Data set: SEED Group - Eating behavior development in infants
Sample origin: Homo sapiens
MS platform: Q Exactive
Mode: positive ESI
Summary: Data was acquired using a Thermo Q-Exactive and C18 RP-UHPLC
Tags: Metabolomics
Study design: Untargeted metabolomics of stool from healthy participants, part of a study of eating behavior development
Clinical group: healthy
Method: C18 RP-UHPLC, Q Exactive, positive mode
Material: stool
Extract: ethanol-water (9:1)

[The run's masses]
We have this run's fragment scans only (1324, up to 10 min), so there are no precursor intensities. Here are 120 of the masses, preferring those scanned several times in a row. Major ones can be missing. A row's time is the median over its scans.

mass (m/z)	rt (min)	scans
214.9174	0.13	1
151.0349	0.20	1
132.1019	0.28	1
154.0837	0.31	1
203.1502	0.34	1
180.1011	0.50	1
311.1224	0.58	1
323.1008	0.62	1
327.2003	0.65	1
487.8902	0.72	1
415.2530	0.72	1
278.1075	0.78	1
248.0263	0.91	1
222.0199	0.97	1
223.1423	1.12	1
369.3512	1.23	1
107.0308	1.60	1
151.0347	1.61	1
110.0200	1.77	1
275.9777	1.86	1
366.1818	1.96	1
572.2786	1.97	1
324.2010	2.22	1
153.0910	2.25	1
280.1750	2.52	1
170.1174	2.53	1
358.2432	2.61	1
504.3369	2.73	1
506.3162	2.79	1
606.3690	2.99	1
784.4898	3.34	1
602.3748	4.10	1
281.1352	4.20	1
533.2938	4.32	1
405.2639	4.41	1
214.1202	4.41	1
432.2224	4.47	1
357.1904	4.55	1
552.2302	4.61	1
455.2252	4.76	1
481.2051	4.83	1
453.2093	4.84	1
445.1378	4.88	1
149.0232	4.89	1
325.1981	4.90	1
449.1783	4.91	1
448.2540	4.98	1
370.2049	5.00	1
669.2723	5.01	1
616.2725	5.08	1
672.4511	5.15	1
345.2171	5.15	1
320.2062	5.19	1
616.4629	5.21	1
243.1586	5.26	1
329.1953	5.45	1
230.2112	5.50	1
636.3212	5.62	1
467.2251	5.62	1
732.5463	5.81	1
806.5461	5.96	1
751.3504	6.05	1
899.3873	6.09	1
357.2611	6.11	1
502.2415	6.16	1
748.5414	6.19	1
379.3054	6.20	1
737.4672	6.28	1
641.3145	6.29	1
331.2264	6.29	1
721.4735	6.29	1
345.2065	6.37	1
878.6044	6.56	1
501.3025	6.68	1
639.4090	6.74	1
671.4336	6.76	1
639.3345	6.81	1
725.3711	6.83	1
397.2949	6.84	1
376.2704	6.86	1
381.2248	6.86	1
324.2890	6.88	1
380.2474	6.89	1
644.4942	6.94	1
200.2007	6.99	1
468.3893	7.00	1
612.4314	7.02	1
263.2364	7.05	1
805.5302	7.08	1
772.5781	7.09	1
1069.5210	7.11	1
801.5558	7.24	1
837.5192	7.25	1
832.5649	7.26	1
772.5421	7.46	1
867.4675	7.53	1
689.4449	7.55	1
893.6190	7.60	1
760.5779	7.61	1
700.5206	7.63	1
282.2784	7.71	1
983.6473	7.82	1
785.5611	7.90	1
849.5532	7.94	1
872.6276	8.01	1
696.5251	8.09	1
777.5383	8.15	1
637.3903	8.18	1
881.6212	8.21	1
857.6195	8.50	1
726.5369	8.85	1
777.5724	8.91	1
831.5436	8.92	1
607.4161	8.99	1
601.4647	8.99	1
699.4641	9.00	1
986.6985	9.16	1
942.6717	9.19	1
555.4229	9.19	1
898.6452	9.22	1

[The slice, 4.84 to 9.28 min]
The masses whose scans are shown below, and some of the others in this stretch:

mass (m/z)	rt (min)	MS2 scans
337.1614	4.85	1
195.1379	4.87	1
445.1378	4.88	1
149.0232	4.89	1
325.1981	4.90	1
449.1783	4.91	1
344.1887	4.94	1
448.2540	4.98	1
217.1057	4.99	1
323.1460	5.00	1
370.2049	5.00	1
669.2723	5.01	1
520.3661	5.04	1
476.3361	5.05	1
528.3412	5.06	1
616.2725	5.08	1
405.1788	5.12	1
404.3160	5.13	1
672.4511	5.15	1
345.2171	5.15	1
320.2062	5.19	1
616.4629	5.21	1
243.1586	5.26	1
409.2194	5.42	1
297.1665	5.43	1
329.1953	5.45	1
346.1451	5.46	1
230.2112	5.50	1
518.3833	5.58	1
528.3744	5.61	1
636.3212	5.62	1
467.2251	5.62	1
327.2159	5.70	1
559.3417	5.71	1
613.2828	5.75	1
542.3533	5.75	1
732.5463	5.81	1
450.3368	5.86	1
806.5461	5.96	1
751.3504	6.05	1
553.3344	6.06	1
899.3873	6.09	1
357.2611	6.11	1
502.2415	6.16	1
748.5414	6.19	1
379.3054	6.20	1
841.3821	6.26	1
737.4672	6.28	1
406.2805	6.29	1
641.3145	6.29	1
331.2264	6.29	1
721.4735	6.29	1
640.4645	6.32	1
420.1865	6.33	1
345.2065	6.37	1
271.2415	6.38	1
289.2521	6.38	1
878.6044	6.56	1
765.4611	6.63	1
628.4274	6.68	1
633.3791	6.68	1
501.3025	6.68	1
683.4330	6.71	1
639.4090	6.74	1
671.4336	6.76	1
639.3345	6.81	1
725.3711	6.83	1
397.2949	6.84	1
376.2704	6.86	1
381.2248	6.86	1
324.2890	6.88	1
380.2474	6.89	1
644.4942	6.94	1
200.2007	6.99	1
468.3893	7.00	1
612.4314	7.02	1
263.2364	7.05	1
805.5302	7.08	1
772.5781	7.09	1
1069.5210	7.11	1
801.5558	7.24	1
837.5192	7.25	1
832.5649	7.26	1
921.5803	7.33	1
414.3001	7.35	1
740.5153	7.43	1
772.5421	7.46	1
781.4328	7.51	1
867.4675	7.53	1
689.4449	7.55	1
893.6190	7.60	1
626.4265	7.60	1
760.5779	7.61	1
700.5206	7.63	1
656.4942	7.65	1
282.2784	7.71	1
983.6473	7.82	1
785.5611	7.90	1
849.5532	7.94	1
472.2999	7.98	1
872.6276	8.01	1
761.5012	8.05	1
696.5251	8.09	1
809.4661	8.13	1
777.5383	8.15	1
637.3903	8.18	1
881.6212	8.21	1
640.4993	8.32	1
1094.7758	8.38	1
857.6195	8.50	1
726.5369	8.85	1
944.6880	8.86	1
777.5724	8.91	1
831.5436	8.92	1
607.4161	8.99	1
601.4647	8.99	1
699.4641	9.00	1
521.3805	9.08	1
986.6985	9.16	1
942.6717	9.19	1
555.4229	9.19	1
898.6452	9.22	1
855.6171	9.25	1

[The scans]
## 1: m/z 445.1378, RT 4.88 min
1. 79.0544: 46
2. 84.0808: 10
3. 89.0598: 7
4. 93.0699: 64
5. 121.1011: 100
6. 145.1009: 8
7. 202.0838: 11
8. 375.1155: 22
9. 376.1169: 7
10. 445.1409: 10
By mass alone: 145.1009 C11H13+, 121.1011 C9H13+, 93.0699 C7H9+, 89.0598 C4H9O2+, 84.0808 C5H10N+, 79.0544 C6H7+.

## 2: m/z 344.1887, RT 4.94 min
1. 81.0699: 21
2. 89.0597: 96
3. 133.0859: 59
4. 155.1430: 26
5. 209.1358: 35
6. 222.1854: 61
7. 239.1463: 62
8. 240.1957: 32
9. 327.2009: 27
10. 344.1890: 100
C17H30NO4S+; most likely C17H29NO4S as [M+H]+. No structure assigned. Confidence 0.82.
Annotated peaks: m/z 344.1890 C17H30NO4S+ (precursor) | m/z 240.1957 C14H26NO2+ | m/z 239.1463 C14H23OS+ | m/z 222.1854 C14H24NO+ | m/z 209.1358 C13H21S+ | m/z 155.1430 C10H19O+ | m/z 81.0699 C6H9+

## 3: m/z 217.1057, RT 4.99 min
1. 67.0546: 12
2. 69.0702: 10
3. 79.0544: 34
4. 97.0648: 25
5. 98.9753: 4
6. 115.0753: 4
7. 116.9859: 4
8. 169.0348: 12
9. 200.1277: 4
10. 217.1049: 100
By mass alone: 115.0753 C6H11O2+, 97.0648 C6H9O+, 79.0544 C6H7+, 69.0702 C5H9+, 67.0546 C5H7+.

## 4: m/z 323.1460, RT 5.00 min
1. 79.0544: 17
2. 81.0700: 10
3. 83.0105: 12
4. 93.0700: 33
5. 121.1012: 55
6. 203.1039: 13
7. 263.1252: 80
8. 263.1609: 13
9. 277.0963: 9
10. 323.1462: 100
C15H24NaO6+; most likely C15H24O6 as [M+Na]+. No structure assigned. Confidence 0.91.
Annotated peaks: m/z 323.1462 C15H24NaO6+ (precursor) | m/z 263.1252 C13H20NaO4+ (loss of C2H4O2) | m/z 203.1039 C11H16NaO2+ | m/z 121.1012 C9H13+ | m/z 93.0700 C7H9+ | m/z 83.0105 C2H4NaO2+ | m/z 81.0700 C6H9+ | m/z 79.0544 C6H7+

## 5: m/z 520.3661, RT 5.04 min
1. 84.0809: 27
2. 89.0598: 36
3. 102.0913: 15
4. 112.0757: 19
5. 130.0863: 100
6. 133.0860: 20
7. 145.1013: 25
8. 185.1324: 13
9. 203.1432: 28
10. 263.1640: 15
Candidate ion formulas, none certain: C27H54NO6S+ 0.88. Assuming C27H54NO6S+: fragment formulas: 263.1640 C16H23O3+, 203.1432 C14H19O+, 185.1324 C14H17+, 145.1013 C11H13+, 130.0863 C6H12NO2+, 112.0757 C6H10NO+, 102.0913 C5H12NO+, 84.0809 C5H10N+.

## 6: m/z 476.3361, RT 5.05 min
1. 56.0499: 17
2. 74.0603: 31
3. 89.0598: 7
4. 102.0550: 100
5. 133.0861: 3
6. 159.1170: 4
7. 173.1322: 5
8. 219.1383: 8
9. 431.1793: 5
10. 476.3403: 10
Tentative composition C28H46NO5+. Confidence 0.83.
Annotated peaks: m/z 476.3403 C28H46NO5+ (precursor) | m/z 219.1383 C14H19O2+ | m/z 173.1322 C13H17+ | m/z 102.0550 C4H8NO2+ | m/z 74.0603 C3H8NO+ | m/z 56.0499 C3H6N+

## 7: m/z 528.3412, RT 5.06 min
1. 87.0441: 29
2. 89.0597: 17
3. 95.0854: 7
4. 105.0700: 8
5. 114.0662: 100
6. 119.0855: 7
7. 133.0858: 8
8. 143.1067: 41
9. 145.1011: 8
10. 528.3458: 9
By mass alone: 145.1011 C11H13+, 143.1067 C8H15O2+, 119.0855 C9H11+, 114.0662 C4H8N3O+, 105.0700 C8H9+, 95.0854 C7H11+, 89.0597 C4H9O2+, 87.0441 C4H7O2+.

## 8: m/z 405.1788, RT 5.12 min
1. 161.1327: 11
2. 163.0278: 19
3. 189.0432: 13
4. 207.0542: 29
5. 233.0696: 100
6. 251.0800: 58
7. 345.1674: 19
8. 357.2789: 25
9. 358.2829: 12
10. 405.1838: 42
By mass alone: 161.1327 C12H17+.

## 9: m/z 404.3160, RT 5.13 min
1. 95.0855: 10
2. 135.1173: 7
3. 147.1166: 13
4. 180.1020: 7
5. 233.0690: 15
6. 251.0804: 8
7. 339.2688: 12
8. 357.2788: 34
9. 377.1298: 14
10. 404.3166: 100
Composition C25H42NO3+; not identified further. Confidence 0.99.
Annotated peaks: m/z 404.3166 C25H42NO3+ (precursor) | m/z 357.2788 C24H37O2+ (loss of CH5NO) | m/z 339.2688 C24H35O+ | m/z 180.1020 C10H14NO2+ | m/z 147.1166 C11H15+ | m/z 135.1173 C10H15+ | m/z 95.0855 C7H11+

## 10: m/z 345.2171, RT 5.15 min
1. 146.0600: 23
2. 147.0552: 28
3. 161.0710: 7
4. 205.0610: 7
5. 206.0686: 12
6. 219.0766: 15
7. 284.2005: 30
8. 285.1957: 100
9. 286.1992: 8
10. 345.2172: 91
C20H29N2O3+; most likely C20H28N2O3 as [M+H]+. No structure assigned. Confidence 0.86.
Annotated peaks: m/z 345.2172 C20H29N2O3+ (precursor) | m/z 285.1957 C18H25N2O+ (loss of C2H4O2) | m/z 284.2005 C19H26NO+ (loss of CH3NO2) | m/z 219.0766 C11H11N2O3+ | m/z 206.0686 C10H10N2O3+• | m/z 205.0610 C10H9N2O3+ | m/z 161.0710 C9H9N2O+ | m/z 147.0552 C8H7N2O+ | m/z 146.0600 C9H8NO+

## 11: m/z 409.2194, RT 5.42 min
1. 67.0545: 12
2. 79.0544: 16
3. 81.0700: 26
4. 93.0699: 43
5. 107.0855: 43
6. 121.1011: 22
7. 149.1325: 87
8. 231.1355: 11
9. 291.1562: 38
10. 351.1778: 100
C20H34NaO7+; most likely C20H34O7 as [M+Na]+. No structure assigned. A better scan would help confirm this. Confidence 0.91.
Annotated peaks: m/z 351.1778 C17H28NaO6+ (loss of C3H6O) | m/z 291.1562 C15H24NaO4+ | m/z 231.1355 C13H20NaO2+ | m/z 149.1325 C11H17+ | m/z 121.1011 C9H13+ | m/z 107.0855 C8H11+ | m/z 93.0699 C7H9+ | m/z 81.0700 C6H9+ | m/z 79.0544 C6H7+ | m/z 67.0545 C5H7+

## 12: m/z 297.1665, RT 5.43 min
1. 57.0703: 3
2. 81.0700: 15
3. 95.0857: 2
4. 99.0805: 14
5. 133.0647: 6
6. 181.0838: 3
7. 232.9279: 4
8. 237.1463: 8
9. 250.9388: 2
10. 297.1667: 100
Composition C14H26NaO5+; not identified further. Another ion of the same compound would help confirm this. Confidence 0.94.
Annotated peaks: m/z 297.1667 C14H26NaO5+ (precursor) | m/z 237.1463 C12H22NaO3+ (loss of C2H4O2) | m/z 181.0838 C8H14NaO3+ | m/z 133.0647 C9H9O+ | m/z 99.0805 C6H11O+ | m/z 95.0857 C7H11+ | m/z 81.0700 C6H9+ | m/z 57.0703 C4H9+

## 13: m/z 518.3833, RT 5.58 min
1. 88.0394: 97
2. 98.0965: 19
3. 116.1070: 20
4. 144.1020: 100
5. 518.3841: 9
Tentative composition C31H52NO5+. Confidence 0.51.
Annotated peaks: m/z 518.3841 C31H52NO5+ (precursor) | m/z 144.1020 C7H14NO2+ | m/z 116.1070 C6H14NO+ | m/z 98.0965 C6H12N+ | m/z 88.0394 C3H6NO2+

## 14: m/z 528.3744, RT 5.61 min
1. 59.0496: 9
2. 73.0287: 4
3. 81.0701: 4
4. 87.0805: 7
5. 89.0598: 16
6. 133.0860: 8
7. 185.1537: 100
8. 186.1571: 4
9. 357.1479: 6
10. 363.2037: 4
C25H54NO10+; most likely C25H50O10 as [M+NH4]+. No structure assigned. Confidence 0.97.
Candidates for C25H50O10 [M+NH4]+, with the chance of each: CCCCCCCCC(=O)OCCOCCOCCOCCOCCOCCOCCOCCO, p=44% | none of these, p=56%
Annotated peaks: m/z 185.1537 C11H21O2+ | m/z 89.0598 C4H9O2+ | m/z 87.0805 C5H11O+ | m/z 59.0496 C3H7O+

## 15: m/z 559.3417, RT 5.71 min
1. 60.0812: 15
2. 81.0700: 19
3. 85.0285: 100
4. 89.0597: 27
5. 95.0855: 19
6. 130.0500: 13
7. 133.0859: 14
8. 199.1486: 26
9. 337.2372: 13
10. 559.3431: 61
By mass alone: 130.0500 C5H8NO3+, 95.0855 C7H11+, 89.0597 C4H9O2+, 85.0285 C4H5O2+, 81.0700 C6H9+, 60.0812 C3H10N+.

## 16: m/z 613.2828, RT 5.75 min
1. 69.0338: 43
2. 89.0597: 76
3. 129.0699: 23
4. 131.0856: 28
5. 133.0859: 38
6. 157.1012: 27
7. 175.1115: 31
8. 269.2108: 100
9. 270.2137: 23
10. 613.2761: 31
C28H46NaO13+; most likely C28H46O13 as [M+Na]+. No structure assigned. Another ion of the same compound would help confirm this. Confidence 0.72.
Annotated peaks: m/z 613.2761 C28H46NaO13+ (precursor) | m/z 269.2108 C16H29O3+ | m/z 175.1115 C12H15O+ | m/z 157.1012 C12H13+ | m/z 131.0856 C10H11+ | m/z 129.0699 C10H9+ | m/z 89.0597 C4H9O2+ | m/z 69.0338 C4H5O+

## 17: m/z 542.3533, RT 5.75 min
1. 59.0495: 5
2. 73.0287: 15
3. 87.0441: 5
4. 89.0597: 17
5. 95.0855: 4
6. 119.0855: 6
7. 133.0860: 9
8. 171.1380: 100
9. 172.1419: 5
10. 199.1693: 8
C25H52NO11+; most likely C25H48O11 as [M+NH4]+. No structure assigned. Confidence 0.96.
Candidates for C25H48O11 [M+NH4]+, with the chance of each: CCCCCCCC(=O)OCCOCCOCCOCCOCCOCCOCCOCCC(=O)O, p=17% | CCCCCCCC(=O)OCCOCCOCCOCCOCCOCCOCCOCC(=O)OC, p=13% | CCCCC(CC)C(=O)OCCOCCOCCOCCOCCOCCOCCOCCC(=O)O, p=7% | none of these, p=63%
Annotated peaks: m/z 199.1693 C12H23O2+ | m/z 171.1380 C10H19O2+ | m/z 119.0855 C9H11+ | m/z 95.0855 C7H11+ | m/z 89.0597 C4H9O2+ | m/z 87.0441 C4H7O2+ | m/z 73.0287 C3H5O2+ | m/z 59.0495 C3H7O+

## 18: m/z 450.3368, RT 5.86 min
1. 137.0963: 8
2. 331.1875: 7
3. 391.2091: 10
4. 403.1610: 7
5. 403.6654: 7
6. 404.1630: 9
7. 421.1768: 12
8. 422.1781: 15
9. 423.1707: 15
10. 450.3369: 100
By mass alone: 137.0963 C9H13O+.

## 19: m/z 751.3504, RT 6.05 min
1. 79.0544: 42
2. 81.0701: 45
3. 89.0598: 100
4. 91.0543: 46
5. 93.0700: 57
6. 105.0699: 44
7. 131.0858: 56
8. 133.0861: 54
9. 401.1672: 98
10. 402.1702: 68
Formula only (level 4): ion C33H55N2O17+; adduct uncertain.
Annotated peaks: m/z 402.1702 C25H24NO4+ | m/z 131.0858 C10H11+ | m/z 105.0699 C8H9+ | m/z 93.0700 C7H9+ | m/z 91.0543 C7H7+ | m/z 89.0598 C4H9O2+ | m/z 81.0701 C6H9+ | m/z 79.0544 C6H7+

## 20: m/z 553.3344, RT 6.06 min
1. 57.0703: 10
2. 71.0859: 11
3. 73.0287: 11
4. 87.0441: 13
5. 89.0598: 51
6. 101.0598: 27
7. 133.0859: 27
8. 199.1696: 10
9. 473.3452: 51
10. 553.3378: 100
Candidate ion formulas, none certain: C30H49O9+ 0.23. By mass alone: 101.0598 C5H9O2+, 89.0598 C4H9O2+, 87.0441 C4H7O2+, 73.0287 C3H5O2+, 71.0859 C5H11+, 57.0703 C4H9+.

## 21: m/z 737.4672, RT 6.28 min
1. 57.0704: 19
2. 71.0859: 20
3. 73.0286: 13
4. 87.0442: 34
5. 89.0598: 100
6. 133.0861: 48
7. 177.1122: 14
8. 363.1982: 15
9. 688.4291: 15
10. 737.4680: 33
C35H70NaO14+; most likely C35H70O14 as [M+Na]+. No structure assigned. Another ion of the same compound would help confirm this. Confidence 0.90.
Annotated peaks: m/z 737.4680 C35H70NaO14+ (precursor) | m/z 363.1982 C15H32NaO8+ | m/z 177.1122 C8H17O4+ | m/z 89.0598 C4H9O2+ | m/z 87.0442 C4H7O2+ | m/z 73.0286 C3H5O2+ | m/z 71.0859 C5H11+ | m/z 57.0704 C4H9+

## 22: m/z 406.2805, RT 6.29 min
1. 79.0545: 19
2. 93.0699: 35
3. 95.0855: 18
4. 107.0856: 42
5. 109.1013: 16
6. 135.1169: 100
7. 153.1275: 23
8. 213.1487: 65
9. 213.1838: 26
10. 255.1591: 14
C20H40NO7+; most likely C20H36O7 as [M+NH4]+. No structure assigned. Confidence 0.99.
Annotated peaks: m/z 213.1838 C13H25O2+ | m/z 213.1487 C12H21O3+ | m/z 153.1275 C10H17O+ | m/z 135.1169 C10H15+ | m/z 109.1013 C8H13+ | m/z 107.0856 C8H11+ | m/z 95.0855 C7H11+ | m/z 93.0699 C7H9+ | m/z 79.0545 C6H7+

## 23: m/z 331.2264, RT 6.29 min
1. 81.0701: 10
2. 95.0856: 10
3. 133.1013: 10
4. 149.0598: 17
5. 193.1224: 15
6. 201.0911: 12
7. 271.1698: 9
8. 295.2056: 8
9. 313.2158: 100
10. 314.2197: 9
[M+H]+ of C21H30O3; a weak lead is 11-Hydroxy-THC, CCCCCc1cc(O)c2c(c1)OC(C)(C)C1CCC(CO)=CC21 or something close to it. Confidence 0.68.
Candidates for C21H30O3 [M+H]+, with the chance of each: 11-Hydroxy-THC, CCCCCc1cc(O)c2c(c1)OC(C)(C)C1CCC(CO)=CC21, p=36% | 7-Hydroxycannabidiol, C=C(C)C1CCC(CO)=CC1c1c(O)cc(CCCCC)cc1O, p=18% | 8-Hydroxy-delta-9-THC, CCCCCc1cc(O)c2c(c1)OC(C)(C)C1CC(O)C(C)=CC21, p=11% | 6beta-hydroxycannabidiol, C=C(C)C1CC(O)C(C)=CC1c1c(O)cc(CCCCC)cc1O, p=9% | CCCCCc1cc(O)c2c(c1)OC(C)(C)C1CC=C(C)C(O)C21, p=4% | none of these, p=22%
Annotated peaks: m/z 313.2158 C21H29O2+ (loss of H2O) | m/z 295.2056 C21H27O+ (loss of 2 H2O) | m/z 271.1698 C18H23O2+ (loss of C3H8O) | m/z 201.0911 C13H13O2+ | m/z 193.1224 C12H17O2+ | m/z 149.0598 C9H9O2+ | m/z 95.0856 C7H11+ | m/z 81.0701 C6H9+

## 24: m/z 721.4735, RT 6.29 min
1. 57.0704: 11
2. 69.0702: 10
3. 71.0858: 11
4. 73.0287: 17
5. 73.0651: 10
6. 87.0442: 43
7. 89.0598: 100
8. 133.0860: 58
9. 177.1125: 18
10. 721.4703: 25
Candidate ion formulas, none certain: C37H69O13+ 0.54. If right, neutral C37H68O13, [M+H]+. Assuming C37H69O13+: peaks explained: 177.1125 C8H17O4+, 89.0598 C4H9O2+, 87.0442 C4H7O2+, 73.0651 C4H9O+, 73.0287 C3H5O2+, 71.0858 C5H11+, 69.0702 C5H9+, 57.0704 C4H9+.

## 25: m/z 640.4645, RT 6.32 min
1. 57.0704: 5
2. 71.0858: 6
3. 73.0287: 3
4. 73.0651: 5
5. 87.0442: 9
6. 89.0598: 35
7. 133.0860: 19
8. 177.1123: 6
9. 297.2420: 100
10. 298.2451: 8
C32H66NO11+; most likely C32H62O11 as [M+NH4]+. No structure assigned. Confidence 0.94.
Annotated peaks: m/z 297.2420 C18H33O3+ | m/z 177.1123 C8H17O4+ | m/z 89.0598 C4H9O2+ | m/z 87.0442 C4H7O2+ | m/z 73.0651 C4H9O+ | m/z 71.0858 C5H11+ | m/z 57.0704 C4H9+

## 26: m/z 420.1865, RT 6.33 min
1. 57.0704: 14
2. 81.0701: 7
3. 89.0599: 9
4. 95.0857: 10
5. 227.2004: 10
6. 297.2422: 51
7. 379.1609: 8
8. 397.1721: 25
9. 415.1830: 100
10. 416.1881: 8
By mass alone: 95.0857 C7H11+, 89.0599 C4H9O2+, 81.0701 C6H9+, 57.0704 C4H9+.

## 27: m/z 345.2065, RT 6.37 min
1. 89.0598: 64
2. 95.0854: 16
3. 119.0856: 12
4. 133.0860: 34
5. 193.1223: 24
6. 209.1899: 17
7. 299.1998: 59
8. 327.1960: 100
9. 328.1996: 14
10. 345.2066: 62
Likely 11-Nor-9-carboxy-.DELTA.9-THC, CCCCCc1cc(O)c2c(c1)OC(C)(C)C1CCC(C(=O)O)=CC21 or a close isomer (C21H28O4, [M+H]+). Confidence 0.78.
Candidates for C21H28O4 [M+H]+, with the chance of each: 11-Nor-9-carboxy-.DELTA.9-THC, CCCCCc1cc(O)c2c(c1)OC(C)(C)C1CCC(C(=O)O)=CC21, p=43% | C=C(C)C1CCC(C(=O)O)=CC1c1c(O)cc(CCCCC)cc1O, p=5% | none of these, p=52%
Annotated peaks: m/z 345.2066 C21H29O4+ (precursor) | m/z 327.1960 C21H27O3+ (loss of H2O) | m/z 299.1998 C20H27O2+ (loss of CH2O2) | m/z 209.1899 C14H25O+ | m/z 193.1223 C12H17O2+ | m/z 119.0856 C9H11+ | m/z 95.0854 C7H11+

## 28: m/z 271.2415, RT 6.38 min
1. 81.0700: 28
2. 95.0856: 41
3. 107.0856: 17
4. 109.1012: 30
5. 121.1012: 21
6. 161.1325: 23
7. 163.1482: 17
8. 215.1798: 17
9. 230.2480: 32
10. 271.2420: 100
Composition C20H31+; not identified further. Confidence 1.00.
Annotated peaks: m/z 271.2420 C20H31+ (precursor) | m/z 215.1798 C16H23+ (loss of C4H8) | m/z 163.1482 C12H19+ | m/z 161.1325 C12H17+ | m/z 121.1012 C9H13+ | m/z 109.1012 C8H13+ | m/z 107.0856 C8H11+ | m/z 95.0856 C7H11+ | m/z 81.0700 C6H9+

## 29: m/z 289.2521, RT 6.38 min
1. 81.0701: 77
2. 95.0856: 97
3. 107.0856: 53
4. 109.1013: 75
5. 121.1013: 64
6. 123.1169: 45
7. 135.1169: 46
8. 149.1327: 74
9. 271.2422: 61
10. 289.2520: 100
Composition C20H33O+; not identified further. Confidence 1.00.
Annotated peaks: m/z 289.2520 C20H33O+ (precursor) | m/z 271.2422 C20H31+ (loss of H2O) | m/z 149.1327 C11H17+ | m/z 135.1169 C10H15+ | m/z 123.1169 C9H15+ | m/z 121.1013 C9H13+ | m/z 109.1013 C8H13+ | m/z 107.0856 C8H11+ | m/z 95.0856 C7H11+ | m/z 81.0701 C6H9+

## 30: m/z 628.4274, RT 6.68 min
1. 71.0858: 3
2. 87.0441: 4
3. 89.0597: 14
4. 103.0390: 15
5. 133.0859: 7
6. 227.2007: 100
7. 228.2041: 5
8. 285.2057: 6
C30H62NO12+; most likely C30H58O12 as [M+NH4]+. No structure assigned. Confidence 0.99.
Candidates for C30H58O12 [M+NH4]+, with the chance of each: CCCCCCCCCCCC(=O)OCCOCCOCCOCCOCCOCCOCCOCCOCC(=O)O, p=45% | CCCCCCCCCCCC(=O)OCCOC(=O)COCCOCCOCCOCCOCCOCCOCCO (in silico), p=6% | none of these, p=49%
Annotated peaks: m/z 285.2057 C16H29O4+ | m/z 227.2007 C14H27O2+ | m/z 103.0390 C4H7O3+ | m/z 89.0597 C4H9O2+ | m/z 87.0441 C4H7O2+

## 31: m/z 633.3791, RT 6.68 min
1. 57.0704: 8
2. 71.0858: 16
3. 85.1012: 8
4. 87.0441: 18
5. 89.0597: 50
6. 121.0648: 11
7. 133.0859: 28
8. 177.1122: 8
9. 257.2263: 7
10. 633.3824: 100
C30H58NaO12+; most likely C30H58O12 as [M+Na]+. No structure assigned. Another ion of the same compound would help confirm this. Confidence 0.91.
Annotated peaks: m/z 633.3824 C30H58NaO12+ (precursor) | m/z 257.2263 C19H29+ | m/z 177.1122 C8H17O4+ | m/z 121.0648 C8H9O+ | m/z 89.0597 C4H9O2+ | m/z 87.0441 C4H7O2+ | m/z 85.1012 C6H13+ | m/z 71.0858 C5H11+ | m/z 57.0704 C4H9+

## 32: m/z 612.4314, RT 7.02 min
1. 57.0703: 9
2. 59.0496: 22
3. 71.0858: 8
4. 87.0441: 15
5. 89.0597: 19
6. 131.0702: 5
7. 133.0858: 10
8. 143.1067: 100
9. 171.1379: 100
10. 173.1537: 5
C30H62NO11+; most likely C30H58O11 as [M+NH4]+. No structure assigned. Confidence 0.99. Likely class: Fatty Acyls.
Candidates for C30H58O11 [M+NH4]+, with the chance of each: CCCCCC(=O)OCCOCCOCCOCCOCCOCCOCCOCCOC(=O)C(CC)CCCC, p=23% | CCCCCCCC(=O)OCCOCCOCCOCCOCCOCCOCCOCCOC(=O)CCCCC, p=20% | none of these, p=57%
Annotated peaks: m/z 173.1537 C10H21O2+ | m/z 171.1379 C10H19O2+ | m/z 143.1067 C8H15O2+ | m/z 131.0702 C6H11O3+ | m/z 89.0597 C4H9O2+ | m/z 87.0441 C4H7O2+ | m/z 71.0858 C5H11+ | m/z 59.0496 C3H7O+ | m/z 57.0703 C4H9+

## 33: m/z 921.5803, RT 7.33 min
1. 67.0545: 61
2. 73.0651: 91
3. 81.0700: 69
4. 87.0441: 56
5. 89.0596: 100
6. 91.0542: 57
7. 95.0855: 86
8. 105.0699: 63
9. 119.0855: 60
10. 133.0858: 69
Tentative composition C45H86NaO17+. Another ion of the same compound would help confirm this. Confidence 0.71.
Annotated peaks: m/z 119.0855 C9H11+ | m/z 105.0699 C8H9+ | m/z 95.0855 C7H11+ | m/z 91.0542 C7H7+ | m/z 89.0596 C4H9O2+ | m/z 87.0441 C4H7O2+ | m/z 81.0700 C6H9+ | m/z 73.0651 C4H9O+ | m/z 67.0545 C5H7+

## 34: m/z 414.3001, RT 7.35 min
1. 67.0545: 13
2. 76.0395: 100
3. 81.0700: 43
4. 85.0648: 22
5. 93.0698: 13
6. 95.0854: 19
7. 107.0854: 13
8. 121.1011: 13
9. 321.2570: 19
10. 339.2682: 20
Composition C26H40NO3+; not identified further. Confidence 1.00.
Annotated peaks: m/z 339.2682 C24H35O+ (loss of C2H5NO2) | m/z 321.2570 C24H33+ (loss of C2H7NO3) | m/z 121.1011 C9H13+ | m/z 107.0854 C8H11+ | m/z 95.0854 C7H11+ | m/z 93.0698 C7H9+ | m/z 85.0648 C5H9O+ | m/z 81.0700 C6H9+ | m/z 76.0395 C2H6NO2+ | m/z 67.0545 C5H7+

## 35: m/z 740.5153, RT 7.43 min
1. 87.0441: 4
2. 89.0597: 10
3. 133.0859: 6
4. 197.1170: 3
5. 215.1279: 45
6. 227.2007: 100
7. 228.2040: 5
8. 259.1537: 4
C37H74NO13+; most likely C37H70O13 as [M+NH4]+. No structure assigned. Confidence 0.93.
Candidates for C37H70O13 [M+NH4]+, with the chance of each: CCCCCCCCCCCC(=O)OCCOCCOCCOCCOCCOCCOCCOCCOC(=O)CCCCCCCC(=O)O (in silico), p=15% | C#CCOCCOCCOCCOCCOCCOCCOCCOCCOCCOCCOCCOC(=O)CCCCCCCCCCC, p=3% | none of these, p=82%
Annotated peaks: m/z 227.2007 C14H27O2+ | m/z 215.1279 C11H19O4+ | m/z 89.0597 C4H9O2+

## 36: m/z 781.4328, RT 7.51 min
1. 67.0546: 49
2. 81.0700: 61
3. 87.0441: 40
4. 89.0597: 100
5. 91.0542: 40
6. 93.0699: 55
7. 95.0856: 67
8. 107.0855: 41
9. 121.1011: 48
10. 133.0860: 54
By mass alone: 121.1011 C9H13+, 107.0855 C8H11+, 95.0856 C7H11+, 93.0699 C7H9+, 91.0542 C7H7+, 89.0597 C4H9O2+, 87.0441 C4H7O2+, 81.0700 C6H9+, 67.0546 C5H7+.

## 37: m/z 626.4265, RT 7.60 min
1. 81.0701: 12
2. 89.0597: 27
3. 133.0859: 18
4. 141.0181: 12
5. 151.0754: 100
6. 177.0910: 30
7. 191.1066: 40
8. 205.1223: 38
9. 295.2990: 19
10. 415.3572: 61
C34H60NO9+; most likely C34H56O9 as [M+NH4]+. No structure assigned. Confidence 0.99.
Annotated peaks: m/z 415.3572 C28H47O2+ | m/z 295.2990 C20H39O+ | m/z 205.1223 C13H17O2+ | m/z 191.1066 C12H15O2+ | m/z 177.0910 C11H13O2+ | m/z 151.0754 C9H11O2+ | m/z 141.0181 C6H5O4+ | m/z 81.0701 C6H9+

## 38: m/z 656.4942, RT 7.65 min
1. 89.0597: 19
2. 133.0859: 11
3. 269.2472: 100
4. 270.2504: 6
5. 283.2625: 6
C33H70NO11+; most likely C33H66O11 as [M+NH4]+. No structure assigned. Confidence 0.91.
Candidates for C33H66O11 [M+NH4]+, with the chance of each: CCCCCCCCCCCCCCC(=O)OCCOCCOCCOCCOCCOCCOCCOCCOCCO (in silico), p=16% | CC(C)CCCCCCCCCCCC(=O)OCCOCCOCCOCCOCCOCCOCCOCCOCCO (in silico), p=3% | none of these, p=81%
Annotated peaks: m/z 283.2625 C18H35O2+ | m/z 269.2472 C17H33O2+ | m/z 89.0597 C4H9O2+

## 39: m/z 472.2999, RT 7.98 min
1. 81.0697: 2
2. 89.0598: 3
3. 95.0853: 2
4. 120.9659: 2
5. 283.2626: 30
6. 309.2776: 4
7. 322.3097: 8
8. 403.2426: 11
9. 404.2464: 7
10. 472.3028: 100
By mass alone: 95.0853 C7H11+, 89.0598 C4H9O2+, 81.0697 C6H9+.

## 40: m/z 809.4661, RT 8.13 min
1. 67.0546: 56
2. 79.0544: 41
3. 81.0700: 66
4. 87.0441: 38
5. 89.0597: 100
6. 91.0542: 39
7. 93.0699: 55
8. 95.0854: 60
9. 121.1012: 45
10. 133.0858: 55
Formula only (level 4): C43H68O14, [M+H]+.
Annotated peaks: m/z 121.1012 C9H13+ | m/z 95.0854 C7H11+ | m/z 93.0699 C7H9+ | m/z 91.0542 C7H7+ | m/z 89.0597 C4H9O2+ | m/z 87.0441 C4H7O2+ | m/z 81.0700 C6H9+ | m/z 79.0544 C6H7+ | m/z 67.0546 C5H7+

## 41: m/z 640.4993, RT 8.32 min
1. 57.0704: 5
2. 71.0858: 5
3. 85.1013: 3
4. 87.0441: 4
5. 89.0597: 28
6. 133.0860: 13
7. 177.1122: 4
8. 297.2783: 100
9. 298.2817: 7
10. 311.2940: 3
C33H70NO10+; most likely C33H66O10 as [M+NH4]+. No structure assigned. Confidence 0.95. Likely class: Fatty Acyls.
Candidates for C33H66O10 [M+NH4]+, with the chance of each: CCCCCCCCCCCCCCCCC(=O)OCCOCCOCCOCCOCCOCCOCCOCCO (in silico), p=19% | none of these, p=81%
Annotated peaks: m/z 297.2783 C19H37O2+ | m/z 177.1122 C8H17O4+ | m/z 89.0597 C4H9O2+ | m/z 87.0441 C4H7O2+ | m/z 71.0858 C5H11+ | m/z 57.0704 C4H9+

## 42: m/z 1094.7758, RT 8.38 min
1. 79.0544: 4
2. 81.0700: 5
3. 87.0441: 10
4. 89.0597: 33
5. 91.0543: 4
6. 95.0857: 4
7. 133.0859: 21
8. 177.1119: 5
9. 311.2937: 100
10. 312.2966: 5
C54H112NO20+; most likely C54H108O20 as [M+NH4]+. No structure assigned. Confidence 0.79.
Candidates for C54H108O20 [M+NH4]+, with the chance of each: CCCCCCCCCCCCCCCCCC(=O)OCCOCCOCCOCCOCCOCCOCCOCCOCCOCCOCCOCCOCCOCCOCCOCCOCCOCCO (in silico), p=22% | none of these, p=78%
Annotated peaks: m/z 311.2937 C20H39O2+ | m/z 177.1119 C8H17O4+ | m/z 89.0597 C4H9O2+ | m/z 87.0441 C4H7O2+ | m/z 81.0700 C6H9+

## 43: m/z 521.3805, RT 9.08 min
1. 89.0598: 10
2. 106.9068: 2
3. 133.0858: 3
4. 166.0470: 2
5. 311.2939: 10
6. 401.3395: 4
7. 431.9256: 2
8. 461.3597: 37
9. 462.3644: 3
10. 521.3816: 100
C29H54NaO6+; most likely C29H54O6 as [M+Na]+. No structure assigned. Confidence 0.95.
Annotated peaks: m/z 521.3816 C29H54NaO6+ (precursor) | m/z 461.3597 C27H50NaO4+ (loss of C2H4O2) | m/z 311.2939 C20H39O2+

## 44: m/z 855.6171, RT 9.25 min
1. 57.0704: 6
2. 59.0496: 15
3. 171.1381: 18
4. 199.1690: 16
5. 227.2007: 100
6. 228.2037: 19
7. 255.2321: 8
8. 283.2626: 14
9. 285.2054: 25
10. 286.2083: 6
By mass alone: 171.1381 C10H19O2+, 59.0496 C3H7O+, 57.0704 C4H9+.

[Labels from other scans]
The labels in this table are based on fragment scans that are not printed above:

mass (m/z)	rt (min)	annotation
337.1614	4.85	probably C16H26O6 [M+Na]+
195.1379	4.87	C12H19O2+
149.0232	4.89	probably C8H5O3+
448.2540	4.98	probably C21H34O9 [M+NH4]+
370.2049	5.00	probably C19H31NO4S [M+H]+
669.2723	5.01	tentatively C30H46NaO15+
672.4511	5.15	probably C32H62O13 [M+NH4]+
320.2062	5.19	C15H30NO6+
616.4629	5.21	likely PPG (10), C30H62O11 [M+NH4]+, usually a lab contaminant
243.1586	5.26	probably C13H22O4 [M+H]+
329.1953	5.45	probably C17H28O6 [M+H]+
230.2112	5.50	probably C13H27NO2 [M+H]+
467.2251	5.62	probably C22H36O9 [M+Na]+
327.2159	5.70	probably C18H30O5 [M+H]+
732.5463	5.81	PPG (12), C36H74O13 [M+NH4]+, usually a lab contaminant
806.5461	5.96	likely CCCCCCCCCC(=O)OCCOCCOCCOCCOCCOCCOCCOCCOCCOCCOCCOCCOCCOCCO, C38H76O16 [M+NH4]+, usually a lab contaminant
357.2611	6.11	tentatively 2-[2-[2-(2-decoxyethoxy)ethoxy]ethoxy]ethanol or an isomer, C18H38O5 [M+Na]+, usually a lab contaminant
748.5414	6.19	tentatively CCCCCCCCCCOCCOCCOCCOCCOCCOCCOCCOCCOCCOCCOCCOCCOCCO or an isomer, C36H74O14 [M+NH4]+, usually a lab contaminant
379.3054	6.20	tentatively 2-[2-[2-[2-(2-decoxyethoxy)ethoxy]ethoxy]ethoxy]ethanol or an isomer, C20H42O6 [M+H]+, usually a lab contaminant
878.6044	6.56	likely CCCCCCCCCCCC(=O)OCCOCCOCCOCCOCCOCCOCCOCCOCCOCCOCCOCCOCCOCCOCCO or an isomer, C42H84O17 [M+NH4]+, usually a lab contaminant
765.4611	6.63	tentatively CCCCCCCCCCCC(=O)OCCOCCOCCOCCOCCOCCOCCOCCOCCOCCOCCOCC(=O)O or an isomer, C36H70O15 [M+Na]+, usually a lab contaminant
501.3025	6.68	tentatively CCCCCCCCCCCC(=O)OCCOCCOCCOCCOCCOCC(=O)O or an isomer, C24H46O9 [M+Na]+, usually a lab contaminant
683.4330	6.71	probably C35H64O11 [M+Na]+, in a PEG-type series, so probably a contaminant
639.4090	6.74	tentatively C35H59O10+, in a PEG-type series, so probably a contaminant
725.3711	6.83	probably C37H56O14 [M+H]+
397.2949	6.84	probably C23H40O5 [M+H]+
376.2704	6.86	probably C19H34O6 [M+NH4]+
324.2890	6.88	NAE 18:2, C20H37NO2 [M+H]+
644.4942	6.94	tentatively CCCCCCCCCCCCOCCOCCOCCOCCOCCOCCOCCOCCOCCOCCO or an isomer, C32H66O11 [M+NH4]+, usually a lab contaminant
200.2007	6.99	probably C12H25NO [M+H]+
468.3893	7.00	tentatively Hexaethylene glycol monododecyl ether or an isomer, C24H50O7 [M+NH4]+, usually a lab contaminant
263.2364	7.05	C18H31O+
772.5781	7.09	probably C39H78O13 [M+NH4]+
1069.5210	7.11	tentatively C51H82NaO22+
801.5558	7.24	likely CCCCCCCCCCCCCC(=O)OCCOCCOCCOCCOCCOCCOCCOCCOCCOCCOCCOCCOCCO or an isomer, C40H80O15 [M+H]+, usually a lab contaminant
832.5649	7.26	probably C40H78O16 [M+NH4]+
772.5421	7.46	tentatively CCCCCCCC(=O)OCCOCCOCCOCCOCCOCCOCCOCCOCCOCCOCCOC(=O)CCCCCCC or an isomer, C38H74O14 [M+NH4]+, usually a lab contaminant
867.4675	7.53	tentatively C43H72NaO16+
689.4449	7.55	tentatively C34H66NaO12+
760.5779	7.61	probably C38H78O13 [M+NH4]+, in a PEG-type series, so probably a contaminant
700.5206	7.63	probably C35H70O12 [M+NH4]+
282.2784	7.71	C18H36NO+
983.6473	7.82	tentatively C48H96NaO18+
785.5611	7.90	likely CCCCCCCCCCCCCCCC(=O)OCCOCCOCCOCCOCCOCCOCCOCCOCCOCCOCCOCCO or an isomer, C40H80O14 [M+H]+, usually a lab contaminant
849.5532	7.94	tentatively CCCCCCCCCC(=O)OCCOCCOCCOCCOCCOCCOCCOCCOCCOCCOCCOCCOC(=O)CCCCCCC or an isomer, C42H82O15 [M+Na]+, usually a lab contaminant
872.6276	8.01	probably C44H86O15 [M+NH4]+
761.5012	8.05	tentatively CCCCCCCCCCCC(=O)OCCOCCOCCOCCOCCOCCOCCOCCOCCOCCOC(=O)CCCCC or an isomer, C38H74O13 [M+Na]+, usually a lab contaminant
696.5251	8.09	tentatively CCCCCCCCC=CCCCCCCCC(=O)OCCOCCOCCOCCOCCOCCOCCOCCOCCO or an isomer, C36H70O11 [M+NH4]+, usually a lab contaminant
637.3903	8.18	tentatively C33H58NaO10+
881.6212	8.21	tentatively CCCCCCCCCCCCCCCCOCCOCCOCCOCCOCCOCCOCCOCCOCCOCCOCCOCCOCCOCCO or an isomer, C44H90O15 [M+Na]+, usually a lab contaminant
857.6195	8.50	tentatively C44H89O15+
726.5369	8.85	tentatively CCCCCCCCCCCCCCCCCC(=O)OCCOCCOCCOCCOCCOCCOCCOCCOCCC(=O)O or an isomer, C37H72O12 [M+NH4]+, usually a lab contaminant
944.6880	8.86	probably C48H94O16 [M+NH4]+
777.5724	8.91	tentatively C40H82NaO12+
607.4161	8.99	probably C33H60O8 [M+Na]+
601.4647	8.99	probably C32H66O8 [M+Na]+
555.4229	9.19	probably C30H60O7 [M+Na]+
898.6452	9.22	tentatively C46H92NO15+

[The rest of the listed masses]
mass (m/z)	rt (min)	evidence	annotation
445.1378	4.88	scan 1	unassigned
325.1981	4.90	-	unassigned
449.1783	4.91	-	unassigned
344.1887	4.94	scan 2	probably C17H29NO4S [M+H]+
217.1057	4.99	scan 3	unassigned
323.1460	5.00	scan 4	probably C15H24O6 [M+Na]+
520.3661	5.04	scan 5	unassigned
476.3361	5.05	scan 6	tentatively C28H46NO5+
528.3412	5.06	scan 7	unassigned
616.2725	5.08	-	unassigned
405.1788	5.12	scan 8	unassigned
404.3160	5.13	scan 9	C25H42NO3+
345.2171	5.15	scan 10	probably C20H28N2O3 [M+H]+
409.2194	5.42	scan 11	probably C20H34O7 [M+Na]+
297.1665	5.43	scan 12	probably C14H26NaO5+
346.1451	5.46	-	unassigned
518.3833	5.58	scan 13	tentatively C31H52NO5+
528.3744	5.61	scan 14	probably C25H50O10 [M+NH4]+
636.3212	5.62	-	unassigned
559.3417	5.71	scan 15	unassigned
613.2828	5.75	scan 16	probably C28H46O13 [M+Na]+
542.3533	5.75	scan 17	probably C25H48O11 [M+NH4]+
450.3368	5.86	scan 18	unassigned
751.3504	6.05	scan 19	C33H55N2O17+
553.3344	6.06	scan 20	unassigned
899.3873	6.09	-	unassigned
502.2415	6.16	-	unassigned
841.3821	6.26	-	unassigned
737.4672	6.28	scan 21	probably C35H70O14 [M+Na]+
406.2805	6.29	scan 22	probably C20H36O7 [M+NH4]+
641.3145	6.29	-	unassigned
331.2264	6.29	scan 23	tentatively 11-Hydroxy-THC or an isomer, C21H30O3 [M+H]+
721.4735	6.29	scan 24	unassigned
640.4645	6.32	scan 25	probably C32H62O11 [M+NH4]+
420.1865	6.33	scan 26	unassigned
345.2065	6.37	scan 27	likely 11-Nor-9-carboxy-.DELTA.9-THC or an isomer, C21H28O4 [M+H]+
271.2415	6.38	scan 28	C20H31+
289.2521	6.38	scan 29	C20H33O+
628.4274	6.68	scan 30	probably C30H58O12 [M+NH4]+
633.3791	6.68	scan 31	probably C30H58O12 [M+Na]+
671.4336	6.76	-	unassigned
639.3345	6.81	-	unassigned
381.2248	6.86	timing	probably [M+Na]+ of the molecule that gives 376.2704 (C19H34O6)
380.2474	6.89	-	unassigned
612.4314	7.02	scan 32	probably C30H58O11 [M+NH4]+
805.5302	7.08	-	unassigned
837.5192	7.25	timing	probably [M+Na]+ of the molecule that gives 832.5649 (C40H78O16)
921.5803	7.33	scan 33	tentatively C45H86NaO17+
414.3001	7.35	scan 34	C26H40NO3+
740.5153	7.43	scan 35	probably C37H70O13 [M+NH4]+
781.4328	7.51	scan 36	unassigned
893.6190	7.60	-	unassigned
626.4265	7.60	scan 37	probably C34H56O9 [M+NH4]+
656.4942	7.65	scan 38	probably C33H66O11 [M+NH4]+
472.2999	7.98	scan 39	unassigned
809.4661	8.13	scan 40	probably C43H68O14 [M+H]+
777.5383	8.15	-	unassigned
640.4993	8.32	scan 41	probably C33H66O10 [M+NH4]+
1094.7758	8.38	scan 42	probably C54H108O20 [M+NH4]+
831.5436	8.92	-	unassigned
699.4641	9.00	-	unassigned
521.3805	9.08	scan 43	probably C29H54O6 [M+Na]+
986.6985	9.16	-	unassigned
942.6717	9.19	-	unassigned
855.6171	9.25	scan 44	unassigned

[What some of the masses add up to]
- At 6.86 min, 2 masses probably come from one molecule, C19H34O6: 376.2704 [M+NH4]+ and 381.2248 [M+Na]+.
- At 7.26 min, 2 masses probably come from one molecule, C40H78O16: 832.5649 [M+NH4]+ and 837.5192 [M+Na]+.